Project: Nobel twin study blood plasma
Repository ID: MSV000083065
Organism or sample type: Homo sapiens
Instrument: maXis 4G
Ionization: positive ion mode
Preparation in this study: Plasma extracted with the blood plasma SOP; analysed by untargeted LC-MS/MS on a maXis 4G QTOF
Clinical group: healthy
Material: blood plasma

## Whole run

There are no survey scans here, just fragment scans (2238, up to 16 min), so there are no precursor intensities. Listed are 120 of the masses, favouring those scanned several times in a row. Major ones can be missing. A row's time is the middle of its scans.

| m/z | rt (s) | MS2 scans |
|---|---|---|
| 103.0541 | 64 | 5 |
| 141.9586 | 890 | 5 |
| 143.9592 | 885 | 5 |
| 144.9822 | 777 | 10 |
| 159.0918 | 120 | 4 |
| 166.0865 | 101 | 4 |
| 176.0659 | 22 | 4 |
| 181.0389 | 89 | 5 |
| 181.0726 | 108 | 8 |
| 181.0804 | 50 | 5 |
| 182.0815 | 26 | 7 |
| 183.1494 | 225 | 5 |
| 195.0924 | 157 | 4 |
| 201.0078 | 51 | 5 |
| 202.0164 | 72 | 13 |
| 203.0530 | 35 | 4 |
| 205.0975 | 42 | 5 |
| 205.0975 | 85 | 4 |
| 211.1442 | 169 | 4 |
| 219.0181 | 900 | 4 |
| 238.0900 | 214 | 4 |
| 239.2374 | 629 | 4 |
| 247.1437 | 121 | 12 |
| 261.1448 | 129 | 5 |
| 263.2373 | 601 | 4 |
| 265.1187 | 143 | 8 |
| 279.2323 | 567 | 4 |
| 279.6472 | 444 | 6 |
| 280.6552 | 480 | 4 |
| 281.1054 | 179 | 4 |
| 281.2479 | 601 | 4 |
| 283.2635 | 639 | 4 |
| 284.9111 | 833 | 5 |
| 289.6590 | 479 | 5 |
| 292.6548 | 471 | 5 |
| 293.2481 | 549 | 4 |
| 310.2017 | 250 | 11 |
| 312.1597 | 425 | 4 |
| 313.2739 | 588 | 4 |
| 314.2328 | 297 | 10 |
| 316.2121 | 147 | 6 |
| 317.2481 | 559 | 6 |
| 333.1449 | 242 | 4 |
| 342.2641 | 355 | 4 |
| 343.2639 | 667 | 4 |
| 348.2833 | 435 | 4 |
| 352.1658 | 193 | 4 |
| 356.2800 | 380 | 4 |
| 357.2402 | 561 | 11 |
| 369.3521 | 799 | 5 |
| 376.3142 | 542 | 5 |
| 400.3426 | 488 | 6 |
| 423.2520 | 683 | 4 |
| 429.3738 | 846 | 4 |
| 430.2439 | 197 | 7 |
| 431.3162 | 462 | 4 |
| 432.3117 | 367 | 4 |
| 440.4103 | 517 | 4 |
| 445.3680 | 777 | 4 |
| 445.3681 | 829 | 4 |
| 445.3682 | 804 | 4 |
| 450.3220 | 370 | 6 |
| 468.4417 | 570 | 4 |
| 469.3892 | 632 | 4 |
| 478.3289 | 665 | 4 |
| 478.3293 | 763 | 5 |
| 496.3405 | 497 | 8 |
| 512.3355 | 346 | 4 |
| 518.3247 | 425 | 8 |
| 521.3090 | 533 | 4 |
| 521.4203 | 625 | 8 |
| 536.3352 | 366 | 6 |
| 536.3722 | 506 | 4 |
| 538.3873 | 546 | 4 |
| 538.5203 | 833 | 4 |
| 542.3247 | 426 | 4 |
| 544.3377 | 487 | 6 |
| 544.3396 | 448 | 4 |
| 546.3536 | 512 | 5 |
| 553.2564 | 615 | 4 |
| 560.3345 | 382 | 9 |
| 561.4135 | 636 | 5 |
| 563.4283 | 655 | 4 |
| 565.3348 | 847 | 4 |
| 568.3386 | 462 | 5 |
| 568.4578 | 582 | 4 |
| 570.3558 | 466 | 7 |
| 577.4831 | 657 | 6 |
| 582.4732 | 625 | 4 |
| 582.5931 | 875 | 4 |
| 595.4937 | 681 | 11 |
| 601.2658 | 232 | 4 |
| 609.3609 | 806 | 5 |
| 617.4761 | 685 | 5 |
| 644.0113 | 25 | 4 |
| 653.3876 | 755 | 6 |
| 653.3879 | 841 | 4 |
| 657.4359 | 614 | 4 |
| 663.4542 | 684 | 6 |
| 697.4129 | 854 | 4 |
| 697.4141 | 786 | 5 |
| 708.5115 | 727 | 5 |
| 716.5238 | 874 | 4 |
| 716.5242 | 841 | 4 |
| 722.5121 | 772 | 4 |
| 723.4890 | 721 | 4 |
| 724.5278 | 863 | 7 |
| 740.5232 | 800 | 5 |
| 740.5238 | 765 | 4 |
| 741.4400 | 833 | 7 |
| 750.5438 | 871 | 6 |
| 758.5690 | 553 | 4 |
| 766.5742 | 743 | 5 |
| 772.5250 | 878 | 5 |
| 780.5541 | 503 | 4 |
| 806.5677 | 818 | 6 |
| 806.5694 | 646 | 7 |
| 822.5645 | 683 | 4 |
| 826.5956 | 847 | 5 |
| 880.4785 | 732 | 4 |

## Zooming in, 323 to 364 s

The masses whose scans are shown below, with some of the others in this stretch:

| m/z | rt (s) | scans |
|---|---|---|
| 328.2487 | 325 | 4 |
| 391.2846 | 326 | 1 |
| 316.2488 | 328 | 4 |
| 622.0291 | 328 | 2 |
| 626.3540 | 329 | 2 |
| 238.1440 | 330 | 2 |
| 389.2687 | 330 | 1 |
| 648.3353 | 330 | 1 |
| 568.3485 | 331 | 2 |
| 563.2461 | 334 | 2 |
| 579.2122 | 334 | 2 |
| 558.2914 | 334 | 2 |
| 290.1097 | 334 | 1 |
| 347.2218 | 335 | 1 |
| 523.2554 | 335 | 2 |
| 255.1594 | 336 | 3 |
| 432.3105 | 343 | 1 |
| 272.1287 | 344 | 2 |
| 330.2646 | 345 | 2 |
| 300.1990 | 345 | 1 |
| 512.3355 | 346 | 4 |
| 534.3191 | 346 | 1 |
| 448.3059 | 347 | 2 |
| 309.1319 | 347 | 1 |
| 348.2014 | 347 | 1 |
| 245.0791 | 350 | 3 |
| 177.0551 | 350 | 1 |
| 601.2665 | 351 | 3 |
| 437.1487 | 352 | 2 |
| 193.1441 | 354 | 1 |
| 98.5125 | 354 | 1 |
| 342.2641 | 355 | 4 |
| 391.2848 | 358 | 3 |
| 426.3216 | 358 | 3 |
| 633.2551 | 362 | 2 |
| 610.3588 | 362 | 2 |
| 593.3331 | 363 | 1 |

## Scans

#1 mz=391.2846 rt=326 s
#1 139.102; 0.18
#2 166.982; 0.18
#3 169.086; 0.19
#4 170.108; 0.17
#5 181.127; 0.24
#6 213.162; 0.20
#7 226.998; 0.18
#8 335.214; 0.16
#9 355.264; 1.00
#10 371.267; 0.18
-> Likely formula C24H38O4 ([M+H]+, ion C24H39O4+). Some main peaks are unassigned, so the spectrum may be mixed.

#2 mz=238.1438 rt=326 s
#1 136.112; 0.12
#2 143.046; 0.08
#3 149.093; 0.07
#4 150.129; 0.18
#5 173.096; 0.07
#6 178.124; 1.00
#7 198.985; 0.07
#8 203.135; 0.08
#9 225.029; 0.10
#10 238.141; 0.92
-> Low-mass fragments fit 136.112 C9H14N+.

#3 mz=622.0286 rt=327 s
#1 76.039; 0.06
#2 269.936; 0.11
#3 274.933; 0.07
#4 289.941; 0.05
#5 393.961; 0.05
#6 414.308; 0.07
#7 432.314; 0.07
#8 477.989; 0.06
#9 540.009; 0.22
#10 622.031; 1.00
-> Low-mass fragments fit 76.039 C2H6NO2+.

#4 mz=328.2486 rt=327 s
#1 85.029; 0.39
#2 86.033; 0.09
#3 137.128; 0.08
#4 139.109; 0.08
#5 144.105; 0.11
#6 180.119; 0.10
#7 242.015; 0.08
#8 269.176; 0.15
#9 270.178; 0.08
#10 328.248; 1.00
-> Ion formula probably C18H34NO4+.

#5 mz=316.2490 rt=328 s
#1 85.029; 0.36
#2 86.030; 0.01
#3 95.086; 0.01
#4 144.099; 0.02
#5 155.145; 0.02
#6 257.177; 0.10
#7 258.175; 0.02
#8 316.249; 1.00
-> The ion is C17H34NO4+. Confidence 0.97. Likely class: Fatty Acyls. This scan alone may not settle the call.
Peaks:
m/z 85.029 C4H5O2+
m/z 316.249 C17H34NO4+ (precursor)

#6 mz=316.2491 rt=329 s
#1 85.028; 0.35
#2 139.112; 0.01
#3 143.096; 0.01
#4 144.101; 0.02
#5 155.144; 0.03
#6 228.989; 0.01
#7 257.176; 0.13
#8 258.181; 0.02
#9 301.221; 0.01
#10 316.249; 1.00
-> [M+H]+ of CAR 10:0, C17H33NO4 (rule-based lipid annotation).
Peaks:
m/z 85.028 C4H5O2+
m/z 316.249 C17H34NO4+ (precursor)

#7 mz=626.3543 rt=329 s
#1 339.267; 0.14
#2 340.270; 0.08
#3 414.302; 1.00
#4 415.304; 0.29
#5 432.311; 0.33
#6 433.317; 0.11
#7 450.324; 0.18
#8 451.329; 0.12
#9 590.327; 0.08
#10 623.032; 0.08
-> Likely formula C32H51NO11 ([M+H]+, ion C32H52NO11+). Confidence 0.94. Likely class: Steroids and steroid derivatives.
Peaks:
m/z 339.267 C24H35O+
m/z 414.302 C26H40NO3+
m/z 432.311 C26H42NO4+ loss of C6H10O7
m/z 451.329 C26H45NO5+•
Candidates for C32H51NO11 [M+H]+, with the chance of each:
Glycochenodeoxycholic acid 3-glucuronide, CC(CCC(=O)NCC(=O)O)C1CCC2C3C(O)CC4CC(OC5OC(C(=O)O)C(O)C(O)C5O)CCC4(C)C3CCC12C 0.14
CC(CCC(=O)NCC(=O)O)C1CCC2C3CCC4CC(OC5OC(C(=O)O)C(O)C(O)C5O)CCC4(C)C3CC(O)C12C (in silico) 0.08
none of these 0.78

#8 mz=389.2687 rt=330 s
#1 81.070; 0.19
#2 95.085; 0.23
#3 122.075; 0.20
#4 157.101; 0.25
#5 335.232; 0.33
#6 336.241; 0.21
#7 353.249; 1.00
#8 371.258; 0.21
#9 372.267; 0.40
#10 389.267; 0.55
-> The ion is C24H37O4+.

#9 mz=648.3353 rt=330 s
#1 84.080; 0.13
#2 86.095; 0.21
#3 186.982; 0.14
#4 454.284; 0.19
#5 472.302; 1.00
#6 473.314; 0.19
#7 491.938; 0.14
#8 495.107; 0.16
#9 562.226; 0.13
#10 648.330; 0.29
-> Comes out with scan 7, and the two masses fit one molecule, C32H51NO11, as [M+H]+ there and [M+Na]+ here. The ion is then C32H51NNaO11+.
Peaks:
m/z 84.080 C5H10N+
m/z 472.302 C26H43NNaO5+ loss of C6H8O6
m/z 473.314 C28H43NO5+•
m/z 562.226 C26H37NNaO11+ loss of C6H14
m/z 648.330 C32H51NNaO11+ (precursor)
Candidates for C32H51NO11 [M+Na]+, with the chance of each:
CC(CCC(=O)NCC(=O)O)C1CCC2C3CCC4CC(OC5OC(C(=O)O)C(O)C(O)C5O)CCC4(C)C3CC(O)C12C (in silico) 0.08
Glycochenodeoxycholic acid 3-glucuronide, CC(CCC(=O)NCC(=O)O)C1CCC2C3C(O)CC4CC(OC5OC(C(=O)O)C(O)C(O)C5O)CCC4(C)C3CCC12C 0.04
none of these 0.88

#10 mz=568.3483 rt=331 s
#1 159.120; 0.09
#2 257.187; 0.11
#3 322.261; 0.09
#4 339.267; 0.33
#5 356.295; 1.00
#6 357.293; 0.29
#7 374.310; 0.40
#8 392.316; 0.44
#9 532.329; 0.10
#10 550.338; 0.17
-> Ion formula probably C30H50NO9+. Confidence 0.87.
Peaks:
m/z 356.295 C24H38NO+
m/z 392.316 C24H42NO3+ loss of C6H8O6
m/z 532.329 C30H46NO7+ loss of 2 H2O
m/z 550.338 C30H48NO8+ loss of H2O

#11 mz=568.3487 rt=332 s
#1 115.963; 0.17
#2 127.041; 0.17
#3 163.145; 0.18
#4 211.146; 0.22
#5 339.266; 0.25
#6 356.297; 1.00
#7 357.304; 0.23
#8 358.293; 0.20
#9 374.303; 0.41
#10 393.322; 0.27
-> The ion is C30H50NO9+.

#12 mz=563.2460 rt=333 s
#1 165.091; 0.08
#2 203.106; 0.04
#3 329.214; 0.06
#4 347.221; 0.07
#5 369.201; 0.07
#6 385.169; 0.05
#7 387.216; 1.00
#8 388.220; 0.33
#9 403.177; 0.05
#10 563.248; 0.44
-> Likely formula C27H40O11 ([M+Na]+, ion C27H40NaO11+). Confidence 0.90.
Peaks:
m/z 165.091 C10H13O2+
m/z 203.106 C13H15O2+
m/z 347.221 C19H32NaO4+
m/z 387.216 C23H31O5+ loss of C4H9NaO6
m/z 403.177 C22H27O7+
m/z 563.248 C27H40NaO11+ (precursor)

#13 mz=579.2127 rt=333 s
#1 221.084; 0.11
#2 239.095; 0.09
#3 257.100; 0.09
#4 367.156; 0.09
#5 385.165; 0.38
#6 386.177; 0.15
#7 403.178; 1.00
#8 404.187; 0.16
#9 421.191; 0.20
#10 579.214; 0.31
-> Formula only (level 4): C32H32F2N2O4S, [M+H]+.
Peaks:
m/z 221.084 C9H17O4S+
m/z 257.100 C16H17OS+
m/z 385.165 C20H27F2O3S+ loss of C12H6N2O
m/z 386.177 C22H25FNO4+ loss of C10H8FNS
m/z 404.187 C25H26NO4+ loss of C7H7F2NS
m/z 421.191 C28H25N2O2+ loss of C4H8F2O2S
m/z 579.214 C32H33F2N2O4S+ (precursor)

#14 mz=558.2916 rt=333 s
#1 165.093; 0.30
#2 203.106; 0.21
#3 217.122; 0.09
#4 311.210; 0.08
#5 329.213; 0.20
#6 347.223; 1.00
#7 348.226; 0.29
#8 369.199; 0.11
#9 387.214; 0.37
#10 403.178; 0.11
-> Elutes with scan 12, and the two masses fit one molecule, C27H40O11, as [M+Na]+ there and [M+NH4]+ here. So this ion is probably C27H44NO11+.
Peaks:
m/z 203.106 C13H15O2+
m/z 217.122 C14H17O2+
m/z 347.223 C21H31O4+

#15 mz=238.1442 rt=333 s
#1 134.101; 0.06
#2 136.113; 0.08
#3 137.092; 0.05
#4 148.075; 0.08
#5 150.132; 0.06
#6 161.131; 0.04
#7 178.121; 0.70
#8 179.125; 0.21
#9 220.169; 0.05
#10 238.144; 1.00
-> The ion is C13H20NO3+. This scan alone may not settle the call.

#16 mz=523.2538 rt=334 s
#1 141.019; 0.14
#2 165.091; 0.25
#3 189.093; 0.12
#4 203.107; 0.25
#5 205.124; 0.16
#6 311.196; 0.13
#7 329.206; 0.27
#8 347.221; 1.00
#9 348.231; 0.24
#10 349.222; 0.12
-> Ion formula probably C27H39O10+. Confidence 0.86.
Peaks:
m/z 141.019 C6H5O4+
m/z 165.091 C10H13O2+
m/z 203.107 C13H15O2+
m/z 347.221 C21H31O4+ loss of C6H8O6
m/z 348.231 C21H32O4+•

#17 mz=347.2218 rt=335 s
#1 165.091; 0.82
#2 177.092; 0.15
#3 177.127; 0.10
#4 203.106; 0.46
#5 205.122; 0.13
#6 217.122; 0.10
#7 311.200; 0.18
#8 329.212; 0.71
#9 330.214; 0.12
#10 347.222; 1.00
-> The ion is C21H31O4+. Confidence 1.00.
Peaks:
m/z 165.091 C10H13O2+ loss of C11H18O2
m/z 177.092 C11H13O2+ loss of C10H18O2
m/z 177.127 C12H17O+ loss of C9H14O3
m/z 203.106 C13H15O2+ loss of C8H16O2
m/z 205.122 C13H17O2+ loss of C8H14O2
m/z 217.122 C14H17O2+ loss of C7H14O2
m/z 311.200 C21H27O2+ loss of 2 H2O
m/z 329.212 C21H29O3+ loss of H2O
m/z 347.222 C21H31O4+ (precursor)

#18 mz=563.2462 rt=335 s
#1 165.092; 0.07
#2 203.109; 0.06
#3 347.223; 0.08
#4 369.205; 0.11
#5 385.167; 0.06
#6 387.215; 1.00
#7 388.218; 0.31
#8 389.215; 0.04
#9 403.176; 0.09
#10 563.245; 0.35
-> Likely formula C27H40O11 ([M+Na]+, ion C27H40NaO11+). Confidence 0.89.
Peaks:
m/z 165.092 C10H13O2+
m/z 347.223 C21H31O4+
m/z 387.215 C21H32NaO5+ loss of C6H8O6
m/z 389.215 C17H34NaO8+ loss of C10H6O3
m/z 403.176 C22H27O7+
m/z 563.245 C27H40NaO11+ (precursor)

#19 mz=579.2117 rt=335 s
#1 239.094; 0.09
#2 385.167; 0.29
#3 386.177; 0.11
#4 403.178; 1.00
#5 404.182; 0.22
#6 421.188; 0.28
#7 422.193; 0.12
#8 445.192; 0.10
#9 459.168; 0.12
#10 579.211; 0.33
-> Neutral losses: C6H8O6 to 403.178. Candidate ion formulas, none certain: C26H35N4O9S+ 0.10.

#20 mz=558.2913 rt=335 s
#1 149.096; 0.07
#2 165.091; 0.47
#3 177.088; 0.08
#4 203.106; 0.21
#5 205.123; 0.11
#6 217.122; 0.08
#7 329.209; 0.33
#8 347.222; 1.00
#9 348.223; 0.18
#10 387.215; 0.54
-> Appears at about the same time as scan 12, and the two masses fit one molecule, C27H40O11, as [M+Na]+ there and [M+NH4]+ here. So this ion is probably C27H44NO11+.
Peaks:
m/z 149.096 C10H13O+
m/z 165.091 C10H13O2+
m/z 203.106 C13H15O2+
m/z 205.123 C13H17O2+
m/z 217.122 C14H17O2+
m/z 347.222 C21H31O4+

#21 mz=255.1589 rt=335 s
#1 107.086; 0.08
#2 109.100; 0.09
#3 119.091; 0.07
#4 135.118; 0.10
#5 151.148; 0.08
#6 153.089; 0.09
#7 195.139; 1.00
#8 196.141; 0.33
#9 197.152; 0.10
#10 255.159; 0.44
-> The ion is C14H23O4+. This scan alone may not settle the call.

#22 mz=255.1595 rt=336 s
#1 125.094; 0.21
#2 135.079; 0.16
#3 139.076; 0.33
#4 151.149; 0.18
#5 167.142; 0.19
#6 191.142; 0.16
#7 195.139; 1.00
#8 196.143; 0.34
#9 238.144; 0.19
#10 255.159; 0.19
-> Ion formula probably C14H23O4+.

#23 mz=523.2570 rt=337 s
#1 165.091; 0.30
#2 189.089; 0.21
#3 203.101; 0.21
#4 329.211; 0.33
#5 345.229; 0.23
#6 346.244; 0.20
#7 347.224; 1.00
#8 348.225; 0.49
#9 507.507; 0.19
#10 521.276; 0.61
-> Neutral losses: C6H8O6 to 347.224. Low-mass fragments fit 165.091 C10H13O2+.

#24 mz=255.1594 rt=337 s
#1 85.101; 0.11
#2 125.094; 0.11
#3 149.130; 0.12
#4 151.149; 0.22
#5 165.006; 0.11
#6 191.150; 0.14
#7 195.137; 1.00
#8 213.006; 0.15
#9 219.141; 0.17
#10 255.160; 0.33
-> Ion formula probably C14H23O4+. This scan alone may not settle the call.

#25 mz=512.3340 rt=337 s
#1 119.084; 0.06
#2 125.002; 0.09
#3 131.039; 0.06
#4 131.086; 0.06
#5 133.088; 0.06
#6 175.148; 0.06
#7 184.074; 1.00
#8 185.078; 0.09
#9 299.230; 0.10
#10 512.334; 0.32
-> Likely formula C24H50NO8P ([M+H]+, ion C24H51NO8P+). This scan alone may not settle the call. Confidence 0.75.
Peaks:
m/z 131.086 C10H11+
m/z 175.148 C13H19+
m/z 184.074 C5H15NO4P+
m/z 512.334 C24H51NO8P+ (precursor)

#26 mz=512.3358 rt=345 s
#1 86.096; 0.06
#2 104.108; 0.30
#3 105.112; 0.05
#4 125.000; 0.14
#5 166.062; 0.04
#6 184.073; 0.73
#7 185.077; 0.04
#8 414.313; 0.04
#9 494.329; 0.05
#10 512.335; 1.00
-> Tentatively the lipid LPC 16:0;O (C24H50NO8P, [M+H]+). Confidence 0.93.
Peaks:
m/z 86.096 C5H12N+
m/z 104.108 C5H14NO+
m/z 125.000 C2H6O4P+
m/z 184.073 C5H15NO4P+
m/z 414.313 C23H45NO3P+
m/z 512.335 C24H51NO8P+ (precursor)

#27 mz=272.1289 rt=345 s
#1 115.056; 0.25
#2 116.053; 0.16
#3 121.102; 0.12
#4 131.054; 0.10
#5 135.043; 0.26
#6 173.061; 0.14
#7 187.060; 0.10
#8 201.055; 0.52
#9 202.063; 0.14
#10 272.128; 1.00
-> Tentatively Piperyline, O=C(C=CC=Cc1ccc2c(c1)OCO2)N1CCCC1 (C16H17NO3, [M+H]+).

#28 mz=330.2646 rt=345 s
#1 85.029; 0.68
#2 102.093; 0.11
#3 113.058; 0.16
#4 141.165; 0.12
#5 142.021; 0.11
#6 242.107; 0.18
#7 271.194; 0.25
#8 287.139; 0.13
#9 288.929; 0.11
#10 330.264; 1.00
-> Ion formula probably C18H36NO4+.

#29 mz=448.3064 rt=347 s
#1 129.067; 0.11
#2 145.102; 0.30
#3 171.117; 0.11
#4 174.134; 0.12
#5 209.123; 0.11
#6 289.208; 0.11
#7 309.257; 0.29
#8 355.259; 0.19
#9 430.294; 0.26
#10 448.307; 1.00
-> Ion formula probably C26H42NO5+.

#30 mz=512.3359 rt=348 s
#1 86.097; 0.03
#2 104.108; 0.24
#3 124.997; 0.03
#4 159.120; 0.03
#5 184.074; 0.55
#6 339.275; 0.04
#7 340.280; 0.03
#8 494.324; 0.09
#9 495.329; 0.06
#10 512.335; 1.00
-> The ion is C24H51NO8P+. This scan alone may not settle the call. Confidence 0.94.
Peaks:
m/z 86.097 C5H12N+
m/z 184.074 C5H15NO4P+
m/z 494.324 C24H49NO7P+ loss of H2O
m/z 512.335 C24H51NO8P+ (precursor)

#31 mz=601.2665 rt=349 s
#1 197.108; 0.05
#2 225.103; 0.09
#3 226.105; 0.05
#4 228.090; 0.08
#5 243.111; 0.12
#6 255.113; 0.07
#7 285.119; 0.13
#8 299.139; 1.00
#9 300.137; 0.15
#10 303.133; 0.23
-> Likely formula C33H36N4O7 ([M+H]+, ion C33H37N4O7+). Confidence 0.87. Likely class: Tetrapyrroles and derivatives.
Peaks:
m/z 197.108 C13H13N2+
m/z 225.103 C14H13N2O+
m/z 243.111 C11H17NO5+•
m/z 255.113 C15H15N2O2+
m/z 285.119 C11H17N4O5+
m/z 299.139 C17H19N2O3+
m/z 300.137 C19H16N4+•

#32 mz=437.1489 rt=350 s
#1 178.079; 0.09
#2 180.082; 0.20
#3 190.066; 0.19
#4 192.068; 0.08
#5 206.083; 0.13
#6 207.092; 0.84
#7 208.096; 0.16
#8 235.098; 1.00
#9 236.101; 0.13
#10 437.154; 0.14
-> C22H21ClN6O2, seen as [M+H]+. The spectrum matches Losartan carboxylic acid, CCCCc1nc(Cl)c(C(=O)O)n1Cc1ccc(-c2ccccc2-c2nn[nH]n2)cc1 (MSI level 2). Class: Benzenoids > Benzene and substituted derivatives.
Peaks:
m/z 180.082 C13H10N+
m/z 190.066 C14H8N+
m/z 206.083 C14H10N2+•
m/z 207.092 C14H11N2+
m/z 235.098 C14H11N4+ (*Cc1ccc(-c2ccccc2-c2nn[nH]n2)cc1)
m/z 437.154 C22H22ClN6O2+ (precursor)

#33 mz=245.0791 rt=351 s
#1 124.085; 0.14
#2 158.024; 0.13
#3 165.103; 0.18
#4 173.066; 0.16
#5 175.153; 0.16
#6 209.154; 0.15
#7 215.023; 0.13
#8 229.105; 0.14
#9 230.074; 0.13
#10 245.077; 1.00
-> Ion formula probably C12H14NaO4+. This scan alone may not settle the call. Some main peaks are unassigned, so the spectrum may be mixed.

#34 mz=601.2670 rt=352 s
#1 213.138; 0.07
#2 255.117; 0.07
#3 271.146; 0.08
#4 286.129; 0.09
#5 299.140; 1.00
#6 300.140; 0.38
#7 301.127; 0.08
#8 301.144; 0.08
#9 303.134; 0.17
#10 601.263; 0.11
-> Likely formula C33H36N4O7 ([M+H]+, ion C33H37N4O7+). Confidence 0.74. Likely class: Tetrapyrroles and derivatives. This scan alone may not settle the call.
Peaks:
m/z 255.117 C20H15+
m/z 286.129 C13H20NO6+
m/z 299.140 C17H19N2O3+
m/z 303.134 C16H19N2O4+
m/z 601.263 C33H37N4O7+ (precursor)
Candidates for C33H36N4O7 [M+H]+, with the chance of each:
C=CC1=C(C)C(=Cc2[nH]c(Cc3[nH]c(C4OC45NC(=O)C(C)=C5C=C)c(C)c3CCC(=O)O)c(CCC(=O)O)c2C)NC1=O 0.05
C=CC1=C(C)C(=Cc2[nH]c(Cc3[nH]c(C=C4NC(=O)C(C)=C4C4CO4)c(C)c3CCC(=O)O)c(CCC(=O)O)c2C)NC1=O (in silico) 0.04
C=CC1=C(C)C(=O)NC1=Cc1[nH]c(Cc2[nH]c(C3OC34NC(=O)C(C=C)=C4C)c(C)c2CCC(=O)O)c(CCC(=O)O)c1C 0.04
none of these 0.87

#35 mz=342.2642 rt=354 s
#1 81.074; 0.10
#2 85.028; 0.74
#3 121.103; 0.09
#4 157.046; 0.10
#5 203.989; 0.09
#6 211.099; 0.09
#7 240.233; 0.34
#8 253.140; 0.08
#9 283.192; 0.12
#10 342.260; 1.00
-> Neutral losses: C3H9N to 283.192.

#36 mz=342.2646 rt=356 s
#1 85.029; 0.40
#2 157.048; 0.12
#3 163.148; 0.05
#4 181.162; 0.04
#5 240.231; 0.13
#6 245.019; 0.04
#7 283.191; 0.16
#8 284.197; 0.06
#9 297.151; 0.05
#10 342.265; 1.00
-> Ion formula probably C19H36NO4+. Confidence 0.78. Likely class: Fatty Acyls.
Peaks:
m/z 85.029 C4H5O2+
m/z 163.148 C12H19+ loss of C7H17NO4
m/z 283.191 C16H27O4+ loss of C3H9N
m/z 342.265 C19H36NO4+ (precursor)

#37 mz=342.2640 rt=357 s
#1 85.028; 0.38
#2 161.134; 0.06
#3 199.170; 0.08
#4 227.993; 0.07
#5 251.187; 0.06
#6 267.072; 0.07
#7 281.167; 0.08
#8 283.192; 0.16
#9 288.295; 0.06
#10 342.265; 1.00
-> The ion is C19H36NO4+.

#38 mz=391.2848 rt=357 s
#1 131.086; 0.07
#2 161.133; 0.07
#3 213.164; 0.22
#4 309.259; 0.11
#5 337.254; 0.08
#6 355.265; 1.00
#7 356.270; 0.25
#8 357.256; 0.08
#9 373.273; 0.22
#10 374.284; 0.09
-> The ion is C24H39O4+. This scan alone may not settle the call.

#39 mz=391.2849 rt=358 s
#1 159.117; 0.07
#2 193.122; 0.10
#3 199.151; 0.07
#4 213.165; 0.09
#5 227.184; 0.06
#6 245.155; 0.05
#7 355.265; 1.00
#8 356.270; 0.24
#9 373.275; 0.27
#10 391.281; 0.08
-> [M+H-H2O]+ of C24H40O5; probably cholic acid, CC(CCC(=O)O)C1CCC2C3C(O)CC4CC(O)CCC4(C)C3CC(O)C12C or a near isomer. Confidence 0.73. Likely class: Steroids and steroid derivatives.
Peaks:
m/z 159.117 C12H15+
m/z 193.122 C12H17O2+ loss of C12H22O2
m/z 355.265 C24H35O2+ loss of 2 H2O
m/z 391.281 C24H39O4+ (precursor)
Candidates, with the chance of each:
cholic acid, CC(CCC(=O)O)C1CCC2C3C(O)CC4CC(O)CCC4(C)C3CC(O)C12C as [M+H-H2O]+ 0.26
CC(CCC(=O)O)C1CCC2C3CCC4CC(O)CCC4(C)C34OC4CC12C as [M+H]+ 0.04
3beta-Hydroxy-11-oxo-5beta-cholan-24-oic Acid, CC(CCC(=O)O)C1CCC2C3CCC4CC(O)CCC4(C)C3C(=O)CC12C as [M+H]+ 0.04
CC(CCC(=O)O)C1CCC2C3C(O)CC4CC(O)CCC4(C)C3C(O)CC12C as [M+H-H2O]+ 0.04
3alpha,12alpha,15alpha-Trihydroxy-5beta-cholan-24-oic Acid, CC(CCC(=O)O)C1CC(O)C2C3CCC4CC(O)CCC4(C)C3CC(O)C12C as [M+H-H2O]+ 0.04
none of these 0.58

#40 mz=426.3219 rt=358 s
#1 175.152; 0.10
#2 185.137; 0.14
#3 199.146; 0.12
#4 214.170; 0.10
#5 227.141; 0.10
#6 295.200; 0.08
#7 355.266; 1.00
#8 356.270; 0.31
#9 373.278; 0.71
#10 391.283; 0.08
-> Appears at about the same time as scan 39, and the two masses fit one molecule, C24H40O5, as [M+H-H2O]+ there and [M+NH4]+ here. That would make the ion C24H44NO5+.

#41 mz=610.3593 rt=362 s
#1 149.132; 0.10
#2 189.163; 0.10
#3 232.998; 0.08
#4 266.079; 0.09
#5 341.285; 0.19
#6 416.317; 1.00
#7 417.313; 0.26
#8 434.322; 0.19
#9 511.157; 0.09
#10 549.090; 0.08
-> Likely formula C32H51NO10 ([M+H]+, ion C32H52NO10+). Confidence 0.78.
Peaks:
m/z 149.132 C11H17+
m/z 189.163 C14H21+
m/z 341.285 C24H37O+
m/z 416.317 C26H42NO3+ loss of C6H10O7
Candidates for C32H51NO10 [M+H]+, with the chance of each:
CC(CCC(=O)NCC(=O)O)C1CCC2C3CCC4CC(OC5OC(C(=O)O)C(O)C(O)C5O)CCC4(C)C3CCC12C 0.32
none of these 0.68

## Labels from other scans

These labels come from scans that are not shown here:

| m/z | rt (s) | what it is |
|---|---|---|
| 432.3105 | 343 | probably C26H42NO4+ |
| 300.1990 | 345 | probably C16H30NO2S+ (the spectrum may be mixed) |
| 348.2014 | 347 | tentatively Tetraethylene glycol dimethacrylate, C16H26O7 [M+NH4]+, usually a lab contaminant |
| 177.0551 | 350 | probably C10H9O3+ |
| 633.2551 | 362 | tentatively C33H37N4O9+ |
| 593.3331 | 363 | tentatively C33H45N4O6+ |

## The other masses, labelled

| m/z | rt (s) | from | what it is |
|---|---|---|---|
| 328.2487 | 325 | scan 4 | tentatively C18H34NO4+ |
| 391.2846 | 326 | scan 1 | probably C24H38O4 [M+H]+ (the spectrum may be mixed) |
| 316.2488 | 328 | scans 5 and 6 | CAR 10:0, C17H33NO4 [M+H]+ |
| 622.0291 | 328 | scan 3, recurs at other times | not assigned (perhaps background, or a peak's tail) |
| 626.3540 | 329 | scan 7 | probably C32H51NO11 [M+H]+ |
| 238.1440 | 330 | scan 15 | probably C13H20NO3+ |
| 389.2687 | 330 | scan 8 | probably C24H37O4+ |
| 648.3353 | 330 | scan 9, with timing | probably [M+Na]+ of the molecule that gives 626.3540 (C32H51NO11) |
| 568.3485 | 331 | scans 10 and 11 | tentatively C30H50NO9+ |
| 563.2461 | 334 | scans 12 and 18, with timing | probably [M+Na]+ of the molecule that gives 558.2914 (C27H40O11) |
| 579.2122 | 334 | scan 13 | probably C32H32F2N2O4S [M+H]+ |
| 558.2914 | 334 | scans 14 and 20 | probably C27H40O11 [M+NH4]+ |
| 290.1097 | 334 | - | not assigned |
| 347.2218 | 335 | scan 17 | C21H31O4+ |
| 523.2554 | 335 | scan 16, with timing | probably [M+H-H2O]+ of the molecule that gives 558.2914 (C27H40O11) |
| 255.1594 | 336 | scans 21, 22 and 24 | probably C14H23O4+ |
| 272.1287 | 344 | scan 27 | tentatively Piperyline, C16H17NO3 [M+H]+ |
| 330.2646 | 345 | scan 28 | tentatively C18H36NO4+ |
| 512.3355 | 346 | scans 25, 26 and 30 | tentatively LPC 16:0;O, C24H50NO8P [M+H]+ |
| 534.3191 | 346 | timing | probably [M+Na]+ of the molecule that gives 512.3355 (tentatively LPC 16:0;O) |
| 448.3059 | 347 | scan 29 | tentatively C26H42NO5+ |
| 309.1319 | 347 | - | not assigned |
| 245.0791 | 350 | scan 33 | tentatively C12H14NaO4+ (the spectrum may be mixed) |
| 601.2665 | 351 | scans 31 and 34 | probably C33H36N4O7 [M+H]+ |
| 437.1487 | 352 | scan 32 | putatively Losartan carboxylic acid, C22H21ClN6O2 [M+H]+ |
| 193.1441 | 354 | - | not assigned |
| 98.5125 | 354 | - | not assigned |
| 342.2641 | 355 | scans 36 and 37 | tentatively C19H36NO4+ |
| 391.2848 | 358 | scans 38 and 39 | likely cholic acid or an isomer, C24H40O5 [M+H-H2O]+ |
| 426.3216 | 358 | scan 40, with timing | probably [M+NH4]+ of the molecule that gives 391.2848 (likely cholic acid or an isomer) |
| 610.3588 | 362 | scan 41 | probably C32H51NO10 [M+H]+ |

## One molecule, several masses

- At 329 s, 2 masses probably come from one molecule, C32H51NO11: 626.3540 [M+H]+ and 648.3353 [M+Na]+.
- At 334 s, 3 masses probably come from one molecule, C27H40O11: 558.2914 [M+NH4]+, 563.2461 [M+Na]+ and 523.2554 [M+H-H2O]+.
- At 346 s, 2 masses probably come from one molecule, tentatively LPC 16:0;O (C24H50NO8P): 512.3355 [M+H]+ and 534.3191 [M+Na]+.
- At 358 s, 2 masses probably come from one molecule, likely cholic acid or an isomer (C24H40O5): 391.2848 [M+H-H2O]+ and 426.3216 [M+NH4]+.